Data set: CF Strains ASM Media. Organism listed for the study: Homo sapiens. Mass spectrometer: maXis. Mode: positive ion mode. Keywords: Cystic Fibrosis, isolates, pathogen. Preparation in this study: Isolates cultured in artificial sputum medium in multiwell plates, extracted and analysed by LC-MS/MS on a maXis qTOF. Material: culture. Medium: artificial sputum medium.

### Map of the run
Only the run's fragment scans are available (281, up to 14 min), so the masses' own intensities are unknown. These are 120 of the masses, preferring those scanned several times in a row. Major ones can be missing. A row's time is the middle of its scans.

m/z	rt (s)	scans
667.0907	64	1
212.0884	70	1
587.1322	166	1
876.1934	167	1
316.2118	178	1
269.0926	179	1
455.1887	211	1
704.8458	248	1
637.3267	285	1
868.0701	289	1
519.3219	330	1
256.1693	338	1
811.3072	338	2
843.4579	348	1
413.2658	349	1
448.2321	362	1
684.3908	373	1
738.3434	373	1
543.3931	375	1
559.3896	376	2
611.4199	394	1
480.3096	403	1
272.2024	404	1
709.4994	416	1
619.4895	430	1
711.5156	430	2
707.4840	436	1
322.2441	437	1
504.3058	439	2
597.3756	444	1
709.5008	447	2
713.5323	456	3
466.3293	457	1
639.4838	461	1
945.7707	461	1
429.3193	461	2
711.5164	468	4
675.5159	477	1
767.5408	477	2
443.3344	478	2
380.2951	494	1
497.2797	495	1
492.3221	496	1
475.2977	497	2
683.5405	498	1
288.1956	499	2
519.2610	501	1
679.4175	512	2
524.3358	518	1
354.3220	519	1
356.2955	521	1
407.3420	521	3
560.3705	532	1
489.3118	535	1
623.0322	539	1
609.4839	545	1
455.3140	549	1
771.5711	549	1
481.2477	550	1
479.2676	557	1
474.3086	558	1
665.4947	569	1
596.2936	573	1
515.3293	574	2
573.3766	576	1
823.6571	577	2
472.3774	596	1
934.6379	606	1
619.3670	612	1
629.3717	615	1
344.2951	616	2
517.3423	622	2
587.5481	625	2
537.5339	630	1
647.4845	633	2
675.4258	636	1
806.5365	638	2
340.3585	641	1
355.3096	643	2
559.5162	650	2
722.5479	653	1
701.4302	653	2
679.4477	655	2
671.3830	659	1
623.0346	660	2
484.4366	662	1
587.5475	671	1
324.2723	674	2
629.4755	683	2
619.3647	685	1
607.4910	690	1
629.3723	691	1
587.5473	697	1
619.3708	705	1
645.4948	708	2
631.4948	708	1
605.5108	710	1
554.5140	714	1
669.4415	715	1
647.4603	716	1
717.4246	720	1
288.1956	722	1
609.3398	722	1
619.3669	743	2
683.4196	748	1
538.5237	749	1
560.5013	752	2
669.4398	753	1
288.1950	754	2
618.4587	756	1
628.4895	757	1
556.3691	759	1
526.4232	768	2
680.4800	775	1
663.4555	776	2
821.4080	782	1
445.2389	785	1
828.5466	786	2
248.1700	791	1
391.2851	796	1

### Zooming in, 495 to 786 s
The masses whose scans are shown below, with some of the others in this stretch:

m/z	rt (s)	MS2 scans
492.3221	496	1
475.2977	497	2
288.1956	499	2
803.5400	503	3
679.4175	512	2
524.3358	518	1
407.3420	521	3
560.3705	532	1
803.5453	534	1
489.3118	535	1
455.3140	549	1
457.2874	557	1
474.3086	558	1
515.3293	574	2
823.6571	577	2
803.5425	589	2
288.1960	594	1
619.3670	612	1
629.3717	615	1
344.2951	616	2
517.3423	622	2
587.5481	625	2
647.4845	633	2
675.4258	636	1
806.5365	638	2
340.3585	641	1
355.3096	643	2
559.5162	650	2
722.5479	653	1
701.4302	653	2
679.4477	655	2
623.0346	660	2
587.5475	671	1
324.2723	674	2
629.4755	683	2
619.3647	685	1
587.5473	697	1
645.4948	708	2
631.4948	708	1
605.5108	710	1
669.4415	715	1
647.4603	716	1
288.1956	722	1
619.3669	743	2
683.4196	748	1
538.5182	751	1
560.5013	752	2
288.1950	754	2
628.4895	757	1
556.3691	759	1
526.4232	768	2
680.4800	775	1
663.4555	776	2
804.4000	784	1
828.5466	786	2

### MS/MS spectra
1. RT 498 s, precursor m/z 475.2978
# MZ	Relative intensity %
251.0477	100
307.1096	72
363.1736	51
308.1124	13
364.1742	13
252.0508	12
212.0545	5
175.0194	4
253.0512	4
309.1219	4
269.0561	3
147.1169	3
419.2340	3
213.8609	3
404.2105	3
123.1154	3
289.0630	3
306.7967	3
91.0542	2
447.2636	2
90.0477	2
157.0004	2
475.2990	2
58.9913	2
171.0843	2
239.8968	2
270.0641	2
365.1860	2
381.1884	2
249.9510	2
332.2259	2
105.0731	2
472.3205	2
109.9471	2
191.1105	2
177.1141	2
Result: Likely formula C28H43O4P ([M+H]+, ion C28H44O4P+). (p = 0.87) Likely class: Organic phosphoric acids and derivatives.

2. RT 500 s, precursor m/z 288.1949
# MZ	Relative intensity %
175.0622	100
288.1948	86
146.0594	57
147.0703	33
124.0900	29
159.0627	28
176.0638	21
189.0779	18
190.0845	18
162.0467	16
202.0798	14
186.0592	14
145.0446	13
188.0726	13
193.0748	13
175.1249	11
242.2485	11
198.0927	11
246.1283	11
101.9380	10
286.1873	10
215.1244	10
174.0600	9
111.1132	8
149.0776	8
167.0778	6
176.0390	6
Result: Ion formula probably C18H26NO2+.

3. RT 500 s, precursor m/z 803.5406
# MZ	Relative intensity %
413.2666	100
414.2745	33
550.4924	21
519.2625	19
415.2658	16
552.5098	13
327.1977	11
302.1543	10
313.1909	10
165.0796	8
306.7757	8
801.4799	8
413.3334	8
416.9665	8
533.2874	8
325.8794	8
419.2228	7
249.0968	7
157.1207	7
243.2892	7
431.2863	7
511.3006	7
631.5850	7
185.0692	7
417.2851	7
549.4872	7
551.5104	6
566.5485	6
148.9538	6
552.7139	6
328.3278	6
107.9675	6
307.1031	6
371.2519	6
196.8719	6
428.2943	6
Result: Ion formula probably C48H76NaO8+. (p = 0.77)

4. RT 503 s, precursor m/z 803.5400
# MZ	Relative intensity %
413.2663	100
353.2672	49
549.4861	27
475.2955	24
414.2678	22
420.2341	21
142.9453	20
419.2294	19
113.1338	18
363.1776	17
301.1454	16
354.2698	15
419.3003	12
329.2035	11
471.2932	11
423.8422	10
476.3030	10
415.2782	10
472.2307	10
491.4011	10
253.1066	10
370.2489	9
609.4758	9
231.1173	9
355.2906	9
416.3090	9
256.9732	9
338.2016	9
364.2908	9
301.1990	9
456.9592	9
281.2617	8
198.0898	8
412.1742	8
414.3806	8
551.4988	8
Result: Ion formula probably C48H76NaO8+. This scan alone may not settle the call. (p = 0.76)

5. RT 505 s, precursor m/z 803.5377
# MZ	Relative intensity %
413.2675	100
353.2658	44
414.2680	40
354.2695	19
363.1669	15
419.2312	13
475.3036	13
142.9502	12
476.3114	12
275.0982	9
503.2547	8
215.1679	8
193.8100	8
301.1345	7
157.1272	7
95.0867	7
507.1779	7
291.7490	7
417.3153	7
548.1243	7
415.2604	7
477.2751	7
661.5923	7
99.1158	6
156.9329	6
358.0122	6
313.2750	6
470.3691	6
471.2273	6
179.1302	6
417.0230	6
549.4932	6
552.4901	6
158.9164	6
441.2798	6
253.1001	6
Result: Ion formula probably C48H76NaO8+. This scan alone may not settle the call. (p = 0.73)

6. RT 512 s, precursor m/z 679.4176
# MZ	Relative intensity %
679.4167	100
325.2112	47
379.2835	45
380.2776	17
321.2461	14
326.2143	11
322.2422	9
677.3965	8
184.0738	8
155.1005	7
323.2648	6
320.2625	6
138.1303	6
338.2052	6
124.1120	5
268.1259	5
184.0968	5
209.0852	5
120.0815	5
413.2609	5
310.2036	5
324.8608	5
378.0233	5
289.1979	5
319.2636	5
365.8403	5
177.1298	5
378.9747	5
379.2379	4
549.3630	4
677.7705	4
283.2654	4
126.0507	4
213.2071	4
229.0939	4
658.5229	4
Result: Low-mass fragments fit 124.1120 C8H14N+, 120.0815 C8H10N+.

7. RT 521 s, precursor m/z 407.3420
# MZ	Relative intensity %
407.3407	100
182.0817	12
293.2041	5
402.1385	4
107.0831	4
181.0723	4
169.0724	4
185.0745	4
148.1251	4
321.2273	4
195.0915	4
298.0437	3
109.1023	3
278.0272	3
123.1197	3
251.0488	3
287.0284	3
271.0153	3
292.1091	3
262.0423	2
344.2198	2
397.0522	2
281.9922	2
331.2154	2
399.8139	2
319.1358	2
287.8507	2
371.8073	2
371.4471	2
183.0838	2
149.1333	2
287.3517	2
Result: Ion formula probably C28H43N2+.

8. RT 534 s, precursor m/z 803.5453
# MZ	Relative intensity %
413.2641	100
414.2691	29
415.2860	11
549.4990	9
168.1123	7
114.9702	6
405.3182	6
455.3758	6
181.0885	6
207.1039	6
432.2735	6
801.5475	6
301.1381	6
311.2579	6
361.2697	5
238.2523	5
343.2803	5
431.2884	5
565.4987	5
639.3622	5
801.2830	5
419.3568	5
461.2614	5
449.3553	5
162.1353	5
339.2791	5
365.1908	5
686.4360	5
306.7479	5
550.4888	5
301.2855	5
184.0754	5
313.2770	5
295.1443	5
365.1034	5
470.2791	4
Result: Assigned product ions: 415.2860 C26H39O4+, 413.2641 C24H38NaO4+. Composition C48H76NaO8+; not identified further. (p = 0.96)

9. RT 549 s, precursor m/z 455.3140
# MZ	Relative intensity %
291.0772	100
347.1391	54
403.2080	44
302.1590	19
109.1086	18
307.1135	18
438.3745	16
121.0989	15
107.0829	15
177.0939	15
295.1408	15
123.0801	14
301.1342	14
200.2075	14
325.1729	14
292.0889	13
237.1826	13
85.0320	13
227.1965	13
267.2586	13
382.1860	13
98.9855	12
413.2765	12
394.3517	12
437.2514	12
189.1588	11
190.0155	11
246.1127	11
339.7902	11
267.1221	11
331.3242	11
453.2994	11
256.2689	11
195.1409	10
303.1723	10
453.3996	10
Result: Ion formula probably C27H44NaO4+. This spectrum alone may not be enough to confirm it. Much of the strong signal is not assigned to this ion.

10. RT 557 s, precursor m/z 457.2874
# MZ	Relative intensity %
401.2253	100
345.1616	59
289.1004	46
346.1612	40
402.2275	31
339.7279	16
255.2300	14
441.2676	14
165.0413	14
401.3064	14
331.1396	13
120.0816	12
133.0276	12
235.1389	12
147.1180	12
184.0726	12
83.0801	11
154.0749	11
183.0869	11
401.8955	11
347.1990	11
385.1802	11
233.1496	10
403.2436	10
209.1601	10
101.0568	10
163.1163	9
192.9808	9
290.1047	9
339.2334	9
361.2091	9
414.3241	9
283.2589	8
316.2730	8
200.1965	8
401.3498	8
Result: Losses from the precursor: C4H8 to 401.2253. Low-mass fragments fit 147.1180 C11H15+, 120.0816 C8H10N+.

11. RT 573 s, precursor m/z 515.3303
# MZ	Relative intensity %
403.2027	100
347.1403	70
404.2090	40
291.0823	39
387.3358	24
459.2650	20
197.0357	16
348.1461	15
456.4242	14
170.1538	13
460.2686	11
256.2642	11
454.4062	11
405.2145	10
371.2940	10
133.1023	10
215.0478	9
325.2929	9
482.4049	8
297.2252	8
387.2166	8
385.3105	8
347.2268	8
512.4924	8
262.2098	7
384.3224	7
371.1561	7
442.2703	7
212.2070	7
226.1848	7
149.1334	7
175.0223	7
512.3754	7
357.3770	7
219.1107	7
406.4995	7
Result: Losses from the precursor: C4H8 to 459.2650. Likely formula C31H47O4P ([M+H]+, ion C31H48O4P+). This scan alone may not settle the call. (p = 0.83).
Structure candidates for C31H47O4P [M+H]+, most likely first: CC(=O)CP(=O)(Oc1ccc(C(C)(C)C)cc1C(C)(C)C)Oc1ccc(C(C)(C)C)cc1C(C)(C)C (in silico), p=0.05 | CC(C)(C)c1cc2c(c(C(C)(C)C)c1)OP(=O)(O)Oc1c(cc(C(C)(C)C)cc1C(C)(C)C)CCC2, p=0.05 | something else, p=0.90

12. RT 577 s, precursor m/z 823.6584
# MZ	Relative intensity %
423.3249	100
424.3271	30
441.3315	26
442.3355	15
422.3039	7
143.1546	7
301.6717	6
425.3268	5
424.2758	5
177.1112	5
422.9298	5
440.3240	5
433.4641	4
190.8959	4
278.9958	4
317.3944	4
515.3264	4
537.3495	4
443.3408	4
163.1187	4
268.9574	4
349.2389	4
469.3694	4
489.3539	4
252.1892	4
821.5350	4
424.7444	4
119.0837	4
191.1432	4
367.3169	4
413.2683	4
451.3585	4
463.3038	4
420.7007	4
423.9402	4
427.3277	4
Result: Composition C54H88NaO4+; not identified further. (p = 0.97)

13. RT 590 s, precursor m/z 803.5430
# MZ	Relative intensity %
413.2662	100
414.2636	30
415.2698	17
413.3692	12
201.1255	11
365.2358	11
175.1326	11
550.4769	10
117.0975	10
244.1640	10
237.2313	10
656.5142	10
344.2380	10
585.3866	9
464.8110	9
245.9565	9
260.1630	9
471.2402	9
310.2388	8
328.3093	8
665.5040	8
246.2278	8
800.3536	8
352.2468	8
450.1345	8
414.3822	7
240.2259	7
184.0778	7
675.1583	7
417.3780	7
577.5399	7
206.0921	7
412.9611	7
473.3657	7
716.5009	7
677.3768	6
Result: Fragment formulas: 585.3866 C37H54NaO4+, 201.1255 C12H18NaO+, 175.1326 C9H19O3+. Ion formula probably C48H76NaO8+. (p = 0.88)

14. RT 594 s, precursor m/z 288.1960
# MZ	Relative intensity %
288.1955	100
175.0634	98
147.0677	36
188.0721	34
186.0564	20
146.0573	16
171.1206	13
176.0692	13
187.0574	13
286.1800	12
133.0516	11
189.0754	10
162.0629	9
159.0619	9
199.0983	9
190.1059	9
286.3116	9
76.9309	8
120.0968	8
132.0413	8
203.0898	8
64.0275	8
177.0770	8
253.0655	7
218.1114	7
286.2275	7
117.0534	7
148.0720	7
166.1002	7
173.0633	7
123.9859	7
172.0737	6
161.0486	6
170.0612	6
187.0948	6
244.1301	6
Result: Composition C18H26NO2+; not identified further. (p = 0.99)

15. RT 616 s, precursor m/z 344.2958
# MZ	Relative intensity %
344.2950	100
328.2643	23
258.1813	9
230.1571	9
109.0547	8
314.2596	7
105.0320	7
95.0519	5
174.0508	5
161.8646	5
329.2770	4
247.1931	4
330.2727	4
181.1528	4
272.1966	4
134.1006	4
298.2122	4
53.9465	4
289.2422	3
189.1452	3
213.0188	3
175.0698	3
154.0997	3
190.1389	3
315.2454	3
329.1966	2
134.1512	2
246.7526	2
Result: Ion formula probably C23H38NO+. This scan alone may not settle the call.

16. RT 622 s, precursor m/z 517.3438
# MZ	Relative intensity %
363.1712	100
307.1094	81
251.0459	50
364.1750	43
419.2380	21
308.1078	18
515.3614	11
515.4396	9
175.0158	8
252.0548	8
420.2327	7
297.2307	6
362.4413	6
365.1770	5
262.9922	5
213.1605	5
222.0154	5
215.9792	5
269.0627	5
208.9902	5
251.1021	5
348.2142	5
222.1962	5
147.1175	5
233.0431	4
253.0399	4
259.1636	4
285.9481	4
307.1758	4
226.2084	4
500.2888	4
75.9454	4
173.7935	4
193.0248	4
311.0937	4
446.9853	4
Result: Likely formula C31H49O4P ([M+H]+, ion C31H50O4P+). (p = 0.91). Likely class: Organic phosphoric acids and derivatives.
Structure candidates for C31H49O4P [M+H]+, most likely first: CC(C)OP(=O)(Oc1ccc(C(C)(C)C)cc1C(C)(C)C)Oc1ccc(C(C)(C)C)cc1C(C)(C)C (in silico), p=0.14 | CCCOP(=O)(Oc1ccc(C(C)(C)C)cc1C(C)(C)C)Oc1ccc(C(C)(C)C)cc1C(C)(C)C (in silico), p=0.06 | something else, p=0.80

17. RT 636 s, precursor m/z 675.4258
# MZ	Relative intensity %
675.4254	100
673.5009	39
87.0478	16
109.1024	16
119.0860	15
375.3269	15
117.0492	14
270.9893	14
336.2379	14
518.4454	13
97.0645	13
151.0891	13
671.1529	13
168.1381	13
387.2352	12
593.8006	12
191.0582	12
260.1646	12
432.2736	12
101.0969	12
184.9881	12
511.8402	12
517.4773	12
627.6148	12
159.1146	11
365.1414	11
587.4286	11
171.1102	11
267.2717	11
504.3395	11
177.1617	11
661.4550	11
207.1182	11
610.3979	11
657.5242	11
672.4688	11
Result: Low-mass fragments fit 119.0860 C9H11+, 109.1024 C8H13+.

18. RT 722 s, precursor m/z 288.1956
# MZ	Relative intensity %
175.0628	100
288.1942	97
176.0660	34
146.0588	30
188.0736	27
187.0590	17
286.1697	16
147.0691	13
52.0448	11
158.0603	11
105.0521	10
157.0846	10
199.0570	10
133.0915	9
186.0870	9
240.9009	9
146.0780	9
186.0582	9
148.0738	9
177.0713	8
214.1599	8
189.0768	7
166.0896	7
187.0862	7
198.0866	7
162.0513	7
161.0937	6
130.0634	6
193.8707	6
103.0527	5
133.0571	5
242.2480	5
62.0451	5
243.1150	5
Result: Composition C18H26NO2+; not identified further. (p = 0.98) Likely class: Quinolines and derivatives.

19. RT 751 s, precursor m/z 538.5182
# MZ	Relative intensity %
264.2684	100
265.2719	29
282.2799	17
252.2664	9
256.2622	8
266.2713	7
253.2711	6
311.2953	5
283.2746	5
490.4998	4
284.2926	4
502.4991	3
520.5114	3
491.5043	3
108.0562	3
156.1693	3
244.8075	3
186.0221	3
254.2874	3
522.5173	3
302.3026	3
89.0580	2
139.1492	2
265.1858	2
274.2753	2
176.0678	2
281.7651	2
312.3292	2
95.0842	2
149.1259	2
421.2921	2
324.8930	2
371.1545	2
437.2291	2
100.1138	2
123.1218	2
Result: Cer 18:1;O2/16:0, C34H67NO3, [M+H]+; ceramide by its class-specific fragments.

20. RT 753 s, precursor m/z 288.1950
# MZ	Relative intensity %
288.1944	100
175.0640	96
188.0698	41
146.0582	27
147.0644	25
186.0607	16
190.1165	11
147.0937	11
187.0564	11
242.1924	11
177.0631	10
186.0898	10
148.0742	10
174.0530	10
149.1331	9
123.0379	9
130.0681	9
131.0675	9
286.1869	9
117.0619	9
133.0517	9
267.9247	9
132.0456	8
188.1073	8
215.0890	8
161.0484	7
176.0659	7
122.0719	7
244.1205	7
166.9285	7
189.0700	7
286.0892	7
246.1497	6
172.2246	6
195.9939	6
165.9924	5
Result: Fragments: 242.1924 C17H24N+, 188.0698 C11H10NO2+, 149.1331 C11H17+. Composition C18H26NO2+; not identified further. (p = 0.94) Likely class: Quinolines and derivatives.

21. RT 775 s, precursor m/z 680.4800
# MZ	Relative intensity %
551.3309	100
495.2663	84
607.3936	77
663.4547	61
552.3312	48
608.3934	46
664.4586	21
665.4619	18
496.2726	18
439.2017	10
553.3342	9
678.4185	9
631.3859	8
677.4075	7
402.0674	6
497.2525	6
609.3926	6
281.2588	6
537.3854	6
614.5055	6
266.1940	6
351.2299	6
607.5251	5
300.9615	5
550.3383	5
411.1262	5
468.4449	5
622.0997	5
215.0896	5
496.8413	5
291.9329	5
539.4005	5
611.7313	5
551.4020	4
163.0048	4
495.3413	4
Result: Losses from the precursor: NH3 to 663.4547. Fragment formulas: 663.4547 C42H64O4P+, 607.3936 C38H56O4P+, 551.3309 C34H48O4P+, 495.2663 C30H40O4P+, 439.2017 C26H32O4P+. [M+NH4]+ of C42H63O4P, probably Tris(2,4-di-tert-butylphenyl)phosphate, CC(C)(C)c1ccc(OP(=O)(Oc2ccc(C(C)(C)C)cc2C(C)(C)C)Oc2ccc(C(C)(C)C)cc2C(C)(C)C)c(C(C)(C)C)c1. (p = 0.80). Likely class: Organic phosphoric acids and derivatives.
Structure candidates for C42H63O4P [M+NH4]+, most likely first: Tris(2,4-di-tert-butylphenyl)phosphate, CC(C)(C)c1ccc(OP(=O)(Oc2ccc(C(C)(C)C)cc2C(C)(C)C)Oc2ccc(C(C)(C)C)cc2C(C)(C)C)c(C(C)(C)C)c1, p=0.80 | something else, p=0.20

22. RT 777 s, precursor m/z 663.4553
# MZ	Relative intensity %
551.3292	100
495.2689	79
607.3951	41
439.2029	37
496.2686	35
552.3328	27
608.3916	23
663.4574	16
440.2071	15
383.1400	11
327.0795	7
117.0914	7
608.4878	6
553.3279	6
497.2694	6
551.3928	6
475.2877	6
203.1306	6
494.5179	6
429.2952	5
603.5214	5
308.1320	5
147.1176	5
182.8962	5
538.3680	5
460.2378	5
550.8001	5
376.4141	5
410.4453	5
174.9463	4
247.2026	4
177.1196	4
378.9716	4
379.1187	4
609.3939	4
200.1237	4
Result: Comes out with scan 21, and together they fit one molecule, C42H63O4P, as [M+NH4]+ there and [M+H]+ here. Formula C42H63O4P, ion [M+H]+. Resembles Tris(2,4-di-tert-butylphenyl)phosphate (CC(C)(C)c1ccc(OP(=O)(Oc2ccc(C(C)(C)C)cc2C(C)(C)C)Oc2ccc(C(C)(C)C)cc2C(C)(C)C)c(C(C)(C)C)c1) but not peak for peak; possibly an isomer.

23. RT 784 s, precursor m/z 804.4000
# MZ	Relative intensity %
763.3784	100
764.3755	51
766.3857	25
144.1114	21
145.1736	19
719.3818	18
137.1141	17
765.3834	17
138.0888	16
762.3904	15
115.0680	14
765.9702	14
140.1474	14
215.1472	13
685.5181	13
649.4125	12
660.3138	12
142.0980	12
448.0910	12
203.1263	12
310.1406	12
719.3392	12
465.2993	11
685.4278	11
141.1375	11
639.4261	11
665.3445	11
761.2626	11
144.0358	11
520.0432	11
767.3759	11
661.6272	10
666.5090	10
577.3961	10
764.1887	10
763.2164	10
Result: Losses from the precursor: C2H2O to 762.3904. Low-mass fragments fit 141.1375 C8H17N2+.

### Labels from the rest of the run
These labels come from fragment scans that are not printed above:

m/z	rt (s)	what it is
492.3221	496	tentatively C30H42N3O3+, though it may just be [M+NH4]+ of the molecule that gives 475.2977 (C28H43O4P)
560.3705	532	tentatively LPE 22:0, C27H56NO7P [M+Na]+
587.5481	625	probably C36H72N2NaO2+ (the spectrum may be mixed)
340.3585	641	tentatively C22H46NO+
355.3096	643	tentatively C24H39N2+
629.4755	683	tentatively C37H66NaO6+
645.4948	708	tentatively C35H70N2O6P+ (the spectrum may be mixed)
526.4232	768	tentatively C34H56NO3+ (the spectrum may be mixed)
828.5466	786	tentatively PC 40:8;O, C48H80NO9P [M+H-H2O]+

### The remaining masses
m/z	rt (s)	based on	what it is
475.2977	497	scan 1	probably C28H43O4P [M+H]+
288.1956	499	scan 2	tentatively C18H26NO2+
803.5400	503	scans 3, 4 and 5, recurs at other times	tentatively C48H76NaO8+ (perhaps background, or a peak's tail)
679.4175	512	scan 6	unlabelled
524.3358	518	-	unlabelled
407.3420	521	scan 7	tentatively C28H43N2+
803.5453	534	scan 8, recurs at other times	C48H76NaO8+ (perhaps background, or a peak's tail)
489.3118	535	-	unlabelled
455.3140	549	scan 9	tentatively C27H44NaO4+ (the spectrum may be mixed)
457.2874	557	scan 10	unlabelled
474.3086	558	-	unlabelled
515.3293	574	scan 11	probably C31H47O4P [M+H]+
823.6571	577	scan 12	C54H88NaO4+
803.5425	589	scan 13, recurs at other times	tentatively C48H76NaO8+ (perhaps background, or a peak's tail)
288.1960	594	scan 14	C18H26NO2+
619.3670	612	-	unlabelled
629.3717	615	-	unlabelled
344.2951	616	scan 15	tentatively C23H38NO+
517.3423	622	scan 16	probably C31H49O4P [M+H]+
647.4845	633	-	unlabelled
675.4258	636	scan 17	unlabelled
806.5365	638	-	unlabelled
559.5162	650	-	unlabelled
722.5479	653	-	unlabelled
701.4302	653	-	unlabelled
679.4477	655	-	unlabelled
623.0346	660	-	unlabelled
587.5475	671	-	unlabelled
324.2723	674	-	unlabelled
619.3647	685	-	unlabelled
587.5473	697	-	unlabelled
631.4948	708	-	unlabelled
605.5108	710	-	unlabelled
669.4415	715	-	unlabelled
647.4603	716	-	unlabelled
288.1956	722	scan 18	C18H26NO2+
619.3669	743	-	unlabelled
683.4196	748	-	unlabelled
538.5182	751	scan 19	Cer 18:1;O2/16:0, C34H67NO3 [M+H]+
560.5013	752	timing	probably [M+Na]+ of the molecule that gives 538.5182 (Cer 18:1;O2/16:0)
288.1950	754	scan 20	C18H26NO2+
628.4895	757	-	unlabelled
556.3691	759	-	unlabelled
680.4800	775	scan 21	likely Tris(2,4-di-tert-butylphenyl)phosphate, C42H63O4P [M+NH4]+, usually a lab contaminant
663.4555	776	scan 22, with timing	probably [M+H]+ of the molecule that gives 680.4800 (likely Tris(2,4-di-tert-butylphenyl)phosphate), usually a lab contaminant
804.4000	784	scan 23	unlabelled

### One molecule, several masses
- At 751 s, 2 masses probably come from one molecule, Cer 18:1;O2/16:0 (C34H67NO3): 538.5182 [M+H]+ and 560.5013 [M+Na]+.
- At 775 s, 2 masses probably come from one molecule, likely Tris(2,4-di-tert-butylphenyl)phosphate (C42H63O4P), usually a lab contaminant: 680.4800 [M+NH4]+ and 663.4555 [M+H]+.